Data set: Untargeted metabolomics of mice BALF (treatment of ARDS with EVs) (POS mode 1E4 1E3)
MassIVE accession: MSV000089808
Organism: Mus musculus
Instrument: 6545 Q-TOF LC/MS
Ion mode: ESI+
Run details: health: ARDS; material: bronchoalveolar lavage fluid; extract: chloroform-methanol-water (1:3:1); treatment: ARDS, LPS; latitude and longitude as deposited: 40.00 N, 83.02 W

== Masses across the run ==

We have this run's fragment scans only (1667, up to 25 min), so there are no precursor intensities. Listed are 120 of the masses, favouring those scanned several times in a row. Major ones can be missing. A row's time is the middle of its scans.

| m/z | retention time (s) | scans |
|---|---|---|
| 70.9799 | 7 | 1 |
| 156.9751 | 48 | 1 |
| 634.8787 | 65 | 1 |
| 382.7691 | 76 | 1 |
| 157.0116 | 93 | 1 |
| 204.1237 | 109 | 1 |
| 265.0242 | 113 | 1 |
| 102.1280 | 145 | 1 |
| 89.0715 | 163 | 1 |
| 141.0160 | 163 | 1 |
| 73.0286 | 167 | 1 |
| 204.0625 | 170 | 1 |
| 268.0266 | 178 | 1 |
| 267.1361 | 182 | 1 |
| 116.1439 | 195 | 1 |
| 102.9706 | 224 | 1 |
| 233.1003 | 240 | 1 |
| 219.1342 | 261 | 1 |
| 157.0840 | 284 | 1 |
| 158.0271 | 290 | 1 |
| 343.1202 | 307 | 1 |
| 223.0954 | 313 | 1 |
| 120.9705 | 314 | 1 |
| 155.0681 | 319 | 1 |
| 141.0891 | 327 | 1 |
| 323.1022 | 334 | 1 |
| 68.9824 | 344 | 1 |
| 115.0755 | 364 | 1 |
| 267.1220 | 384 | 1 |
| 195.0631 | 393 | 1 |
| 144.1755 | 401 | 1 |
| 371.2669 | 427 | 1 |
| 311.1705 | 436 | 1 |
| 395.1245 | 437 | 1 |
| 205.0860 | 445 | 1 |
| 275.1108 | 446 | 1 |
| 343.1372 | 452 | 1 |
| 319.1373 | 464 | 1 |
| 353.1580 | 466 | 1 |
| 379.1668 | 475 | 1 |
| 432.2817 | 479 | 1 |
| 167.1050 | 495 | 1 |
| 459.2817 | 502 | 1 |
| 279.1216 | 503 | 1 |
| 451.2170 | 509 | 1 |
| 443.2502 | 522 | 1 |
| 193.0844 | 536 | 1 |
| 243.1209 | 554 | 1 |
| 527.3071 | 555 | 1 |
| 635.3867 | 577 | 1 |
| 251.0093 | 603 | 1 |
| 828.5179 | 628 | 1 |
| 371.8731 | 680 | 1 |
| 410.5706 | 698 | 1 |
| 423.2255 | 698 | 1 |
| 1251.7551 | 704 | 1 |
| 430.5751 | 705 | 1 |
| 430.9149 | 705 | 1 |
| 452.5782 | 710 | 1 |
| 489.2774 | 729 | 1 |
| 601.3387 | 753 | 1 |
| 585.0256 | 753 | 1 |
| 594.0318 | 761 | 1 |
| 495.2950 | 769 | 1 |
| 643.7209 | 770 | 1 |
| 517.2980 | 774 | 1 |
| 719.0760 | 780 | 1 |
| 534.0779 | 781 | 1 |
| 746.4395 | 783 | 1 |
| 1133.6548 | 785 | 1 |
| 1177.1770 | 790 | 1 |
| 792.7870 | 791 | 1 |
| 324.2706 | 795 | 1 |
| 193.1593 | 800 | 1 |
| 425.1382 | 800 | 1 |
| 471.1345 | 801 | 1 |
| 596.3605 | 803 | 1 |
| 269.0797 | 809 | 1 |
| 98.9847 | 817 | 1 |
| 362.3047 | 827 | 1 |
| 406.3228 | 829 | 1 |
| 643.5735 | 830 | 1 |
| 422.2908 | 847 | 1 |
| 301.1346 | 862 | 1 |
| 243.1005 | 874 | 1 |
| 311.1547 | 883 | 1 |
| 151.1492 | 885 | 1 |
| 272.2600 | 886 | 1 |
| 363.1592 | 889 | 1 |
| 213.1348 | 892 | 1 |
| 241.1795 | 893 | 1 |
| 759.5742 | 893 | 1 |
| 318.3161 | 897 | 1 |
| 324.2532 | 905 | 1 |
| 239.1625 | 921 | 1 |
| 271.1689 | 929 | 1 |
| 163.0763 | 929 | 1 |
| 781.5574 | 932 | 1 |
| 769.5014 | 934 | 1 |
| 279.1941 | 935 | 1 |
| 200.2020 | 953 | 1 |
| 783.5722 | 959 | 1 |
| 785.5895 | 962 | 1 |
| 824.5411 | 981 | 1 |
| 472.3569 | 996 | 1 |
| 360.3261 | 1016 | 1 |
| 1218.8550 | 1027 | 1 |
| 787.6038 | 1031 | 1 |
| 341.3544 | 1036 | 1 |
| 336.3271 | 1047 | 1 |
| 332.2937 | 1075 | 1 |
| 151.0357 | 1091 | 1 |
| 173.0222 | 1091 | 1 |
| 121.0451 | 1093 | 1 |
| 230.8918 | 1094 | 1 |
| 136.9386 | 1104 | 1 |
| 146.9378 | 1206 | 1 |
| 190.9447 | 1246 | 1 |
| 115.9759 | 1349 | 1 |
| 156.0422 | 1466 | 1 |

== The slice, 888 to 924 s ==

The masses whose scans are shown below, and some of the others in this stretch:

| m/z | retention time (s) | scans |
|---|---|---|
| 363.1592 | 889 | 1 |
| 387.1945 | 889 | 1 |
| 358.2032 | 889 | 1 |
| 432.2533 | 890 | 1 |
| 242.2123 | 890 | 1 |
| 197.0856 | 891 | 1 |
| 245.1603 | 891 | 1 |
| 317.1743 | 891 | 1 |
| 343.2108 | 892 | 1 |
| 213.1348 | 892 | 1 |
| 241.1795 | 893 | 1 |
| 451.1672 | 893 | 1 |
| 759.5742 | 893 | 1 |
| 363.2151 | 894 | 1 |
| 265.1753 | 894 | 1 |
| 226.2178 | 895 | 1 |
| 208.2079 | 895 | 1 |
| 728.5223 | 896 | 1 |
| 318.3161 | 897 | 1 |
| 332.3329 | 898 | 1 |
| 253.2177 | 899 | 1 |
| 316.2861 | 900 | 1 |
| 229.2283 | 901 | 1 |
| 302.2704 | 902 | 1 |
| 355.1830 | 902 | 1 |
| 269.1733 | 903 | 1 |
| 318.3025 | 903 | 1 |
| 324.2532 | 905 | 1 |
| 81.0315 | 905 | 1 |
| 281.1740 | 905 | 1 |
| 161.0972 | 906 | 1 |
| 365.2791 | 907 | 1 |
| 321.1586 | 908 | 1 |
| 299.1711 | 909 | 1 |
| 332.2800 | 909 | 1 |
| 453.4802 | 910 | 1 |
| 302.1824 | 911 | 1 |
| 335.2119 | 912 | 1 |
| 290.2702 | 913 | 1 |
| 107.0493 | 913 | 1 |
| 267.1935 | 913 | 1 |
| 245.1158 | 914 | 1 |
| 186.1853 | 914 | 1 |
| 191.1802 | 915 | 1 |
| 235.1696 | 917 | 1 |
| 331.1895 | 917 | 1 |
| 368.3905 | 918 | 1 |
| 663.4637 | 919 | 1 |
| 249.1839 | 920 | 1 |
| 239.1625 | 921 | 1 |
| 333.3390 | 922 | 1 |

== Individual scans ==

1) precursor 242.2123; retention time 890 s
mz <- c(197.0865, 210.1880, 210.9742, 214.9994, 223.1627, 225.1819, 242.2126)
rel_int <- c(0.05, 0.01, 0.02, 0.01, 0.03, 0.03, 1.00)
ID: Best ion formula, uncertain: C14H28NO2+.

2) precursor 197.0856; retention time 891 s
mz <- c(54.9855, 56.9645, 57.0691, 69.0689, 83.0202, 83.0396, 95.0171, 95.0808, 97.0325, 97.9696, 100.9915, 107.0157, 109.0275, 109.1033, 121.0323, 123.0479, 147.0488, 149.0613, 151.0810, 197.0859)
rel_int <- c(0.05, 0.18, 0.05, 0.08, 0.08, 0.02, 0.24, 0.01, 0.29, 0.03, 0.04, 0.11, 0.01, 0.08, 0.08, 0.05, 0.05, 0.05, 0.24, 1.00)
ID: Losses from the precursor: CH2O2 to 151.0810.

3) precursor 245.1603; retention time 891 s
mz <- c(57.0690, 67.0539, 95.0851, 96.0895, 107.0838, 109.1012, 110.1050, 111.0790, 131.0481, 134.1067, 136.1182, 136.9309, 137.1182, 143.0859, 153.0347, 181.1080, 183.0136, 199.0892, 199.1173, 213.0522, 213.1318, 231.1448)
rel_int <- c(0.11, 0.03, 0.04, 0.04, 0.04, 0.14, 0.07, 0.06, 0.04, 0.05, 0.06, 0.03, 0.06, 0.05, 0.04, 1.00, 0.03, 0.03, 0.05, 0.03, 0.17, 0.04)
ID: Not annotated.

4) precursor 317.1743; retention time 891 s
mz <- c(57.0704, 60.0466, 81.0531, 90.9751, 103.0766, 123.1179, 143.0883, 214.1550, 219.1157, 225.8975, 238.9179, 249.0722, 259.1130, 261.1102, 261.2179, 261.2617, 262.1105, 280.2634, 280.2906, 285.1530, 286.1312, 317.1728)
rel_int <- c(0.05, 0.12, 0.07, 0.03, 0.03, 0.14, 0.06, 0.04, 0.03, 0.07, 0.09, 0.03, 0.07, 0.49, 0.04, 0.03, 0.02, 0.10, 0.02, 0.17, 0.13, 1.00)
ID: Losses from the precursor: CH5N to 286.1312, C4H8 to 261.1102.

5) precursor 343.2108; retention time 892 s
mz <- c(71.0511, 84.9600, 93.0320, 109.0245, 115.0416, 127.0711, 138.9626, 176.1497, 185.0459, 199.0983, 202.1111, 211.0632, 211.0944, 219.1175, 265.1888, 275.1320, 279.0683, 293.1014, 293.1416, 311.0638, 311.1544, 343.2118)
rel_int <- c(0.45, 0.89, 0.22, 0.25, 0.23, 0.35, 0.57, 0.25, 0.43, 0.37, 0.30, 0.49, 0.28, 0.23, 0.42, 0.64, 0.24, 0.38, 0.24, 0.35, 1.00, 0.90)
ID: No annotation.

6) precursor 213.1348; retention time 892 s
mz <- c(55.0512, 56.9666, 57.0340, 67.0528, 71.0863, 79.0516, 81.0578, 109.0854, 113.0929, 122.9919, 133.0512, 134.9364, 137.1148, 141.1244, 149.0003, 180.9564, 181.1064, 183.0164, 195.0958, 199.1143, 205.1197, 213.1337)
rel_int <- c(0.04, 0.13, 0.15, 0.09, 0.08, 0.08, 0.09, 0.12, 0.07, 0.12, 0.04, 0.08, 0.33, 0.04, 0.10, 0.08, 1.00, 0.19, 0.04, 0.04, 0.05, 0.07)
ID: Unassigned.

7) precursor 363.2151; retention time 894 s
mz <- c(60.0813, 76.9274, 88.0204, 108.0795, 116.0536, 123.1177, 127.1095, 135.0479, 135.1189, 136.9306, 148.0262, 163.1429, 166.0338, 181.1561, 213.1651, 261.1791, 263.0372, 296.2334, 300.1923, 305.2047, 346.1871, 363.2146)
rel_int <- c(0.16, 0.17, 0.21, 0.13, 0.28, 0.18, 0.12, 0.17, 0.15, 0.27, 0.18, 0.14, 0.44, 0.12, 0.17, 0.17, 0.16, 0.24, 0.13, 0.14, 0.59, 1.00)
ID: Losses from the precursor: NH3 to 346.1871.

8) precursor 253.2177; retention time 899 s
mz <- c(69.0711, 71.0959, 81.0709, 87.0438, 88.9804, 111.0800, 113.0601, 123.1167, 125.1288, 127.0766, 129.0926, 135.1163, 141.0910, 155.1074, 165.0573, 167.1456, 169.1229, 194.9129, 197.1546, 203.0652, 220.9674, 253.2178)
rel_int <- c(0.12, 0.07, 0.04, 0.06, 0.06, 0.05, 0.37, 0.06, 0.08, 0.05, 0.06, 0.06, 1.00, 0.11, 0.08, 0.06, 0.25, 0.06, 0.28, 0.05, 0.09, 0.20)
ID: Ion formula C16H29O2+; adduct and structure open. (p = 0.99).
Annotated peaks:
81.0709: C6H9+
87.0438: C4H7O2+
111.0800: C7H11O+
113.0601: C6H9O2+
123.1167: C9H15+
127.0766: C7H11O2+
135.1163: C10H15+
141.0910: C8H13O2+
155.1074: C9H15O2+ (C7H14 lost)
169.1229: C10H17O2+ (C6H12 lost)
197.1546: C12H21O2+ (C4H8 lost)
253.2178: precursor

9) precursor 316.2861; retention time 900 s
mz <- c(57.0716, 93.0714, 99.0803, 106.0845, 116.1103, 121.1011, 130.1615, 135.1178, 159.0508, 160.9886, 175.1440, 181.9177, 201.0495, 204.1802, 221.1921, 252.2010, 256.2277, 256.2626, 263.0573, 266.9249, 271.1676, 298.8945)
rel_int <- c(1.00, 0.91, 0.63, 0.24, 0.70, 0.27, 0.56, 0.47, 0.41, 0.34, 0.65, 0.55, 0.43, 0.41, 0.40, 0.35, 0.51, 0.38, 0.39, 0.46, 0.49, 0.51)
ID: Ion formula C18H38NO3+; adduct and structure open. Some main peaks are unassigned, so the spectrum may be mixed.

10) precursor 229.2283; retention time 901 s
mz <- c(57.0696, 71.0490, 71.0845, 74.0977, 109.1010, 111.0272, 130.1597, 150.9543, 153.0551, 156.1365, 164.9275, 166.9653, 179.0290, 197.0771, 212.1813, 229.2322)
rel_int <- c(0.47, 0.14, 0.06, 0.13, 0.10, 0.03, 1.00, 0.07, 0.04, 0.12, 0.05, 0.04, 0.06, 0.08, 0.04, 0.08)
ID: Best ion formula, uncertain: C13H29N2O+. The call may need more than this one scan. (p = 0.82).
Annotated peaks:
57.0696: C4H9+
71.0490: C4H7O+
109.1010: C8H13+
130.1597: C8H20N+ (C5H9NO lost)
Candidates for C13H28N2O [M+H]+, with the chance of each:
1,1,3-tributylurea, CCCCNC(=O)N(CCCC)CCCC 0.20
not listed 0.80

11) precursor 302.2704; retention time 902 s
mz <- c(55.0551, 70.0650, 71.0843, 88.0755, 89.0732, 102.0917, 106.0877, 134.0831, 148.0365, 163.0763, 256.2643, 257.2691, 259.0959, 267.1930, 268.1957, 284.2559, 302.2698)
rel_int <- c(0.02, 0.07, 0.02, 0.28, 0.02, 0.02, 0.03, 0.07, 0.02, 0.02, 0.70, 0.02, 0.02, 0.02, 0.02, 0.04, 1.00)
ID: C17H36NO3+; most likely C17H35NO3 as [M+H]+. No structure assigned. (p = 0.97). Likely class: Carboxylic acids and derivatives.
Annotated peaks:
70.0650: C4H8N+
88.0755: C4H10NO+
256.2643: C16H34NO+ (CH2O2 lost)
302.2698: precursor

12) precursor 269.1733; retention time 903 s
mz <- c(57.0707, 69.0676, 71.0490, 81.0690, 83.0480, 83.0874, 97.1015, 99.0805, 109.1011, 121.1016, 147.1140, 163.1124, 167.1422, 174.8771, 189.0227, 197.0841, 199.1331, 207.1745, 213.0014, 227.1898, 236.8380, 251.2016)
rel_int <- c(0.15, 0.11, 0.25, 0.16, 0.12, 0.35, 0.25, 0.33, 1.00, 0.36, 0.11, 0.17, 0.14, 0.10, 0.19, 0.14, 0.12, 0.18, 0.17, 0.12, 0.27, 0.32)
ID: No annotation.

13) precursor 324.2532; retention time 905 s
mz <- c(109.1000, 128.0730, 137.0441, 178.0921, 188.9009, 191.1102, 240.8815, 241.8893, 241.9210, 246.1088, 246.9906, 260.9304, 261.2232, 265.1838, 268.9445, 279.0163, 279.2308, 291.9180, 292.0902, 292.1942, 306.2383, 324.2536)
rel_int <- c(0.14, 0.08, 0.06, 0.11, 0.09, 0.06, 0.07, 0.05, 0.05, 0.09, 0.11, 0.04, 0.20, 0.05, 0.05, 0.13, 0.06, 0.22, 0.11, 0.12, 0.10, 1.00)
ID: Appears at about the same time as scan 11, and the two masses fit one molecule, C17H35NO3, as [M+H]+ there and [M+Na]+ here. So this ion is probably C17H35NNaO3+.

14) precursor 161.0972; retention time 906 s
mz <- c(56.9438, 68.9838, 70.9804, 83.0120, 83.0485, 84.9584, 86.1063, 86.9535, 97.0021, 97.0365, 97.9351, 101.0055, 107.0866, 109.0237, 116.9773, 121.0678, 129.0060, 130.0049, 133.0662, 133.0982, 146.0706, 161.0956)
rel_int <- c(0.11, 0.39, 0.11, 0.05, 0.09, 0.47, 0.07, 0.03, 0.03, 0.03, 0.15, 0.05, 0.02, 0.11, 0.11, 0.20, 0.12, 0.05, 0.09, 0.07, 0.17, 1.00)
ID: Best ion formula, uncertain: C11H13O+. This scan alone may not settle the call. Some main peaks are unassigned, so the spectrum may be mixed.

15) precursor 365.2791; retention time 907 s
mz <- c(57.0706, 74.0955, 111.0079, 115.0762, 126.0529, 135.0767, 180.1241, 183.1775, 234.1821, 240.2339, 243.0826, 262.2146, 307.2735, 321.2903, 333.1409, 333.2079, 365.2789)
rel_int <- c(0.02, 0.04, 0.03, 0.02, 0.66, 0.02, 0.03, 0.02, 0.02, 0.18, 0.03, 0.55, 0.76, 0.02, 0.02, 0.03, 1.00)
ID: Lauramidopropyl betaine, CCCCCCCCCCCC(=O)NCCC[N+](C)(C)CC(=O)[O-] or a close isomer (C19H38N2O3, [M+Na]+). (p = 0.92). Likely class: Carboxylic acids and derivatives.
Annotated peaks:
111.0079: C5H3O3+
126.0529: C4H9NNaO2+
240.2339: C15H30NO+
262.2146: C15H29NNaO+
365.2789: precursor

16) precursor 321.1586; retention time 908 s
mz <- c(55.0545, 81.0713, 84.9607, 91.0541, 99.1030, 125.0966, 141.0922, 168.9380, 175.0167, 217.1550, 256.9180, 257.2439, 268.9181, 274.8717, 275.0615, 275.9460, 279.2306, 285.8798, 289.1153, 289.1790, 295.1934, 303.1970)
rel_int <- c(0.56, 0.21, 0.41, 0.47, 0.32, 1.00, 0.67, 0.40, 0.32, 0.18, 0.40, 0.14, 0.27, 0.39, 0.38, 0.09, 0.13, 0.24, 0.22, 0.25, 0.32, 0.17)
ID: Not annotated.

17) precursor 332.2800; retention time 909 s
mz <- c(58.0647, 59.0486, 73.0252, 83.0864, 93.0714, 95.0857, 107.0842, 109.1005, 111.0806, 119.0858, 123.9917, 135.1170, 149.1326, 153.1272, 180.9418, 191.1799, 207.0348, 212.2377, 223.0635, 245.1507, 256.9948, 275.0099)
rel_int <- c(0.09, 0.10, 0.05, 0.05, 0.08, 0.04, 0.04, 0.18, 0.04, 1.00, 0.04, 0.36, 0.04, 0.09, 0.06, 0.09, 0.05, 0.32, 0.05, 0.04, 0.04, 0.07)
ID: Best ion formula, uncertain: C18H38NO4+. The call may need more than this one scan. (p = 0.75).
Annotated peaks:
59.0486: C3H7O+
83.0864: C6H11+
95.0857: C7H11+
109.1005: C8H13+
119.0858: C9H11+
135.1170: C10H15+
149.1326: C11H17+
153.1272: C10H17O+
212.2377: C14H30N+

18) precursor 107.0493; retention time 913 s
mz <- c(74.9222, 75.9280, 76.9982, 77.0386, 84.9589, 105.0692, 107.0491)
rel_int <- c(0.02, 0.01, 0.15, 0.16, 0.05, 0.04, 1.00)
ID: Best ion formula, uncertain: C7H7O+.

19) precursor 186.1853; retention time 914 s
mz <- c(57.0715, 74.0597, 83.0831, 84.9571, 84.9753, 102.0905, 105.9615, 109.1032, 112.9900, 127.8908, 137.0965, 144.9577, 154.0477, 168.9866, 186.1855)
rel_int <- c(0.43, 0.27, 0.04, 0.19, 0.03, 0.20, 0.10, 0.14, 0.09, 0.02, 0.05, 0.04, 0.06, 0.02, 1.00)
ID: Ion formula C11H24NO+; adduct and structure open. This scan alone may not settle the call.

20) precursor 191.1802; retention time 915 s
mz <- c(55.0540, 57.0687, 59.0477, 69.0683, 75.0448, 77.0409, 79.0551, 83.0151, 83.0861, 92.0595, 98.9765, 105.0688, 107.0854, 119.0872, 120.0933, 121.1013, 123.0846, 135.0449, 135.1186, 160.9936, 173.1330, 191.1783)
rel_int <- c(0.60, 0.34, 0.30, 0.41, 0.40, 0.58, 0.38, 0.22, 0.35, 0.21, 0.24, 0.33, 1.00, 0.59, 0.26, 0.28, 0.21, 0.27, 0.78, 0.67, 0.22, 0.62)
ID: No confident match or formula.

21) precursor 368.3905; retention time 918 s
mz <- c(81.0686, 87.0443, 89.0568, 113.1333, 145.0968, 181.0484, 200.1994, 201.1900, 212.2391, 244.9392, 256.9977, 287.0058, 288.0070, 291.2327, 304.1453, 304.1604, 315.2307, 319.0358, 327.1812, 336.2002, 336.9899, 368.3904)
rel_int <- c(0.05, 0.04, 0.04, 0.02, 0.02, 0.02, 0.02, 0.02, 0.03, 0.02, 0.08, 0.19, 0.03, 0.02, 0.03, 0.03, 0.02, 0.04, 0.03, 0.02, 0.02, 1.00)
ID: No confident match or formula.

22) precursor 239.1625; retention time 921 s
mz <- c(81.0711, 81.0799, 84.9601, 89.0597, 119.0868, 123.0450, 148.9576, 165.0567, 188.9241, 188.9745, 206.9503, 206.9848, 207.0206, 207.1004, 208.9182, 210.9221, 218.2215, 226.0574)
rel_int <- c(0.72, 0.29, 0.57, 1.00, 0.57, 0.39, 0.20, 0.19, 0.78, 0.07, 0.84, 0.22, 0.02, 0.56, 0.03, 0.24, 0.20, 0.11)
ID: Unknown.

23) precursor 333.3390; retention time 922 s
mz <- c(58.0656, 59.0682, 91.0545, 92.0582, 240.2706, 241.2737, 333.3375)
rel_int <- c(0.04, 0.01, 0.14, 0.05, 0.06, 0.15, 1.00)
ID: Unknown.

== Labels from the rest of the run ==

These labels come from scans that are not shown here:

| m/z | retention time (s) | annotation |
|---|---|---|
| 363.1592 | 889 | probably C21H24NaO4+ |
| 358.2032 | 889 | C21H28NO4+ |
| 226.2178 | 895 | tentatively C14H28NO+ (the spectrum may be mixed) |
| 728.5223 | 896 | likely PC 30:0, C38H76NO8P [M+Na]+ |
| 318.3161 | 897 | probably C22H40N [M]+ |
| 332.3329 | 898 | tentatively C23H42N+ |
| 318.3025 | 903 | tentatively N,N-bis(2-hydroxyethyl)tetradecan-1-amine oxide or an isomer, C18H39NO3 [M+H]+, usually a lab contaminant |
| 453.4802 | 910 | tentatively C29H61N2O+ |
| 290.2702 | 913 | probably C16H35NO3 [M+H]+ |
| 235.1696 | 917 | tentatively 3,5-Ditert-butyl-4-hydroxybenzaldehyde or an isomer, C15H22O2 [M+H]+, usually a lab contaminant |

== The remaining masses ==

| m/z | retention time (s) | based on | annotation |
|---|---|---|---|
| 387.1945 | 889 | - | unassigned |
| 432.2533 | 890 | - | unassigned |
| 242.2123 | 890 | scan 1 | tentatively C14H28NO2+ |
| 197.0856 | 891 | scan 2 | unassigned |
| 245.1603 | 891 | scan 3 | unassigned |
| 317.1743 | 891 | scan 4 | unassigned |
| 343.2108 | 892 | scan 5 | unassigned |
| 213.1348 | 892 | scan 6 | unassigned |
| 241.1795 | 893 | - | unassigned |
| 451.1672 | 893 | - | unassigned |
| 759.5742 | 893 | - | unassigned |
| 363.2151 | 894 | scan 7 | unassigned |
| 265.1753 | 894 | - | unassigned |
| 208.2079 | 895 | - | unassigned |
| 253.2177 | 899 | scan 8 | C16H29O2+ |
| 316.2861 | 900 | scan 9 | probably C18H38NO3+ (the spectrum may be mixed) |
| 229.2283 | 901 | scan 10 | tentatively C13H29N2O+ |
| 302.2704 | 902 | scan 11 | probably C17H35NO3 [M+H]+ |
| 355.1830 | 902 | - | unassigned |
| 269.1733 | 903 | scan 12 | unassigned |
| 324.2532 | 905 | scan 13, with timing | probably [M+Na]+ of the molecule that gives 302.2704 (C17H35NO3) |
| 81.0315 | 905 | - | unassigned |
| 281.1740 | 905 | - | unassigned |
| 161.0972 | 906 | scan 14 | tentatively C11H13O+ (the spectrum may be mixed) |
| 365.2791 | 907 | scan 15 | Lauramidopropyl betaine or an isomer, C19H38N2O3 [M+Na]+, usually a lab contaminant |
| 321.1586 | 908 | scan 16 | unassigned |
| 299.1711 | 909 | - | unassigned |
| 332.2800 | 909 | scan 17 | tentatively C18H38NO4+ |
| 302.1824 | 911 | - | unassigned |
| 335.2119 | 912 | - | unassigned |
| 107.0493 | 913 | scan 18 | tentatively C7H7O+ |
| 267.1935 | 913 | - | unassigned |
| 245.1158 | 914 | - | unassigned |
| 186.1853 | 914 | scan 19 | probably C11H24NO+ |
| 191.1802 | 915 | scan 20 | unassigned |
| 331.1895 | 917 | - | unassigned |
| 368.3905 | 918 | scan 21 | unassigned |
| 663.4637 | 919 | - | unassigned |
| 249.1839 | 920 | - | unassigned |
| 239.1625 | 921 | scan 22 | unassigned |
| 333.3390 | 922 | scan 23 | unassigned |

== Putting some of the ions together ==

- At 902 s, 2 masses probably come from one molecule, C17H35NO3: 302.2704 [M+H]+ and 324.2532 [M+Na]+.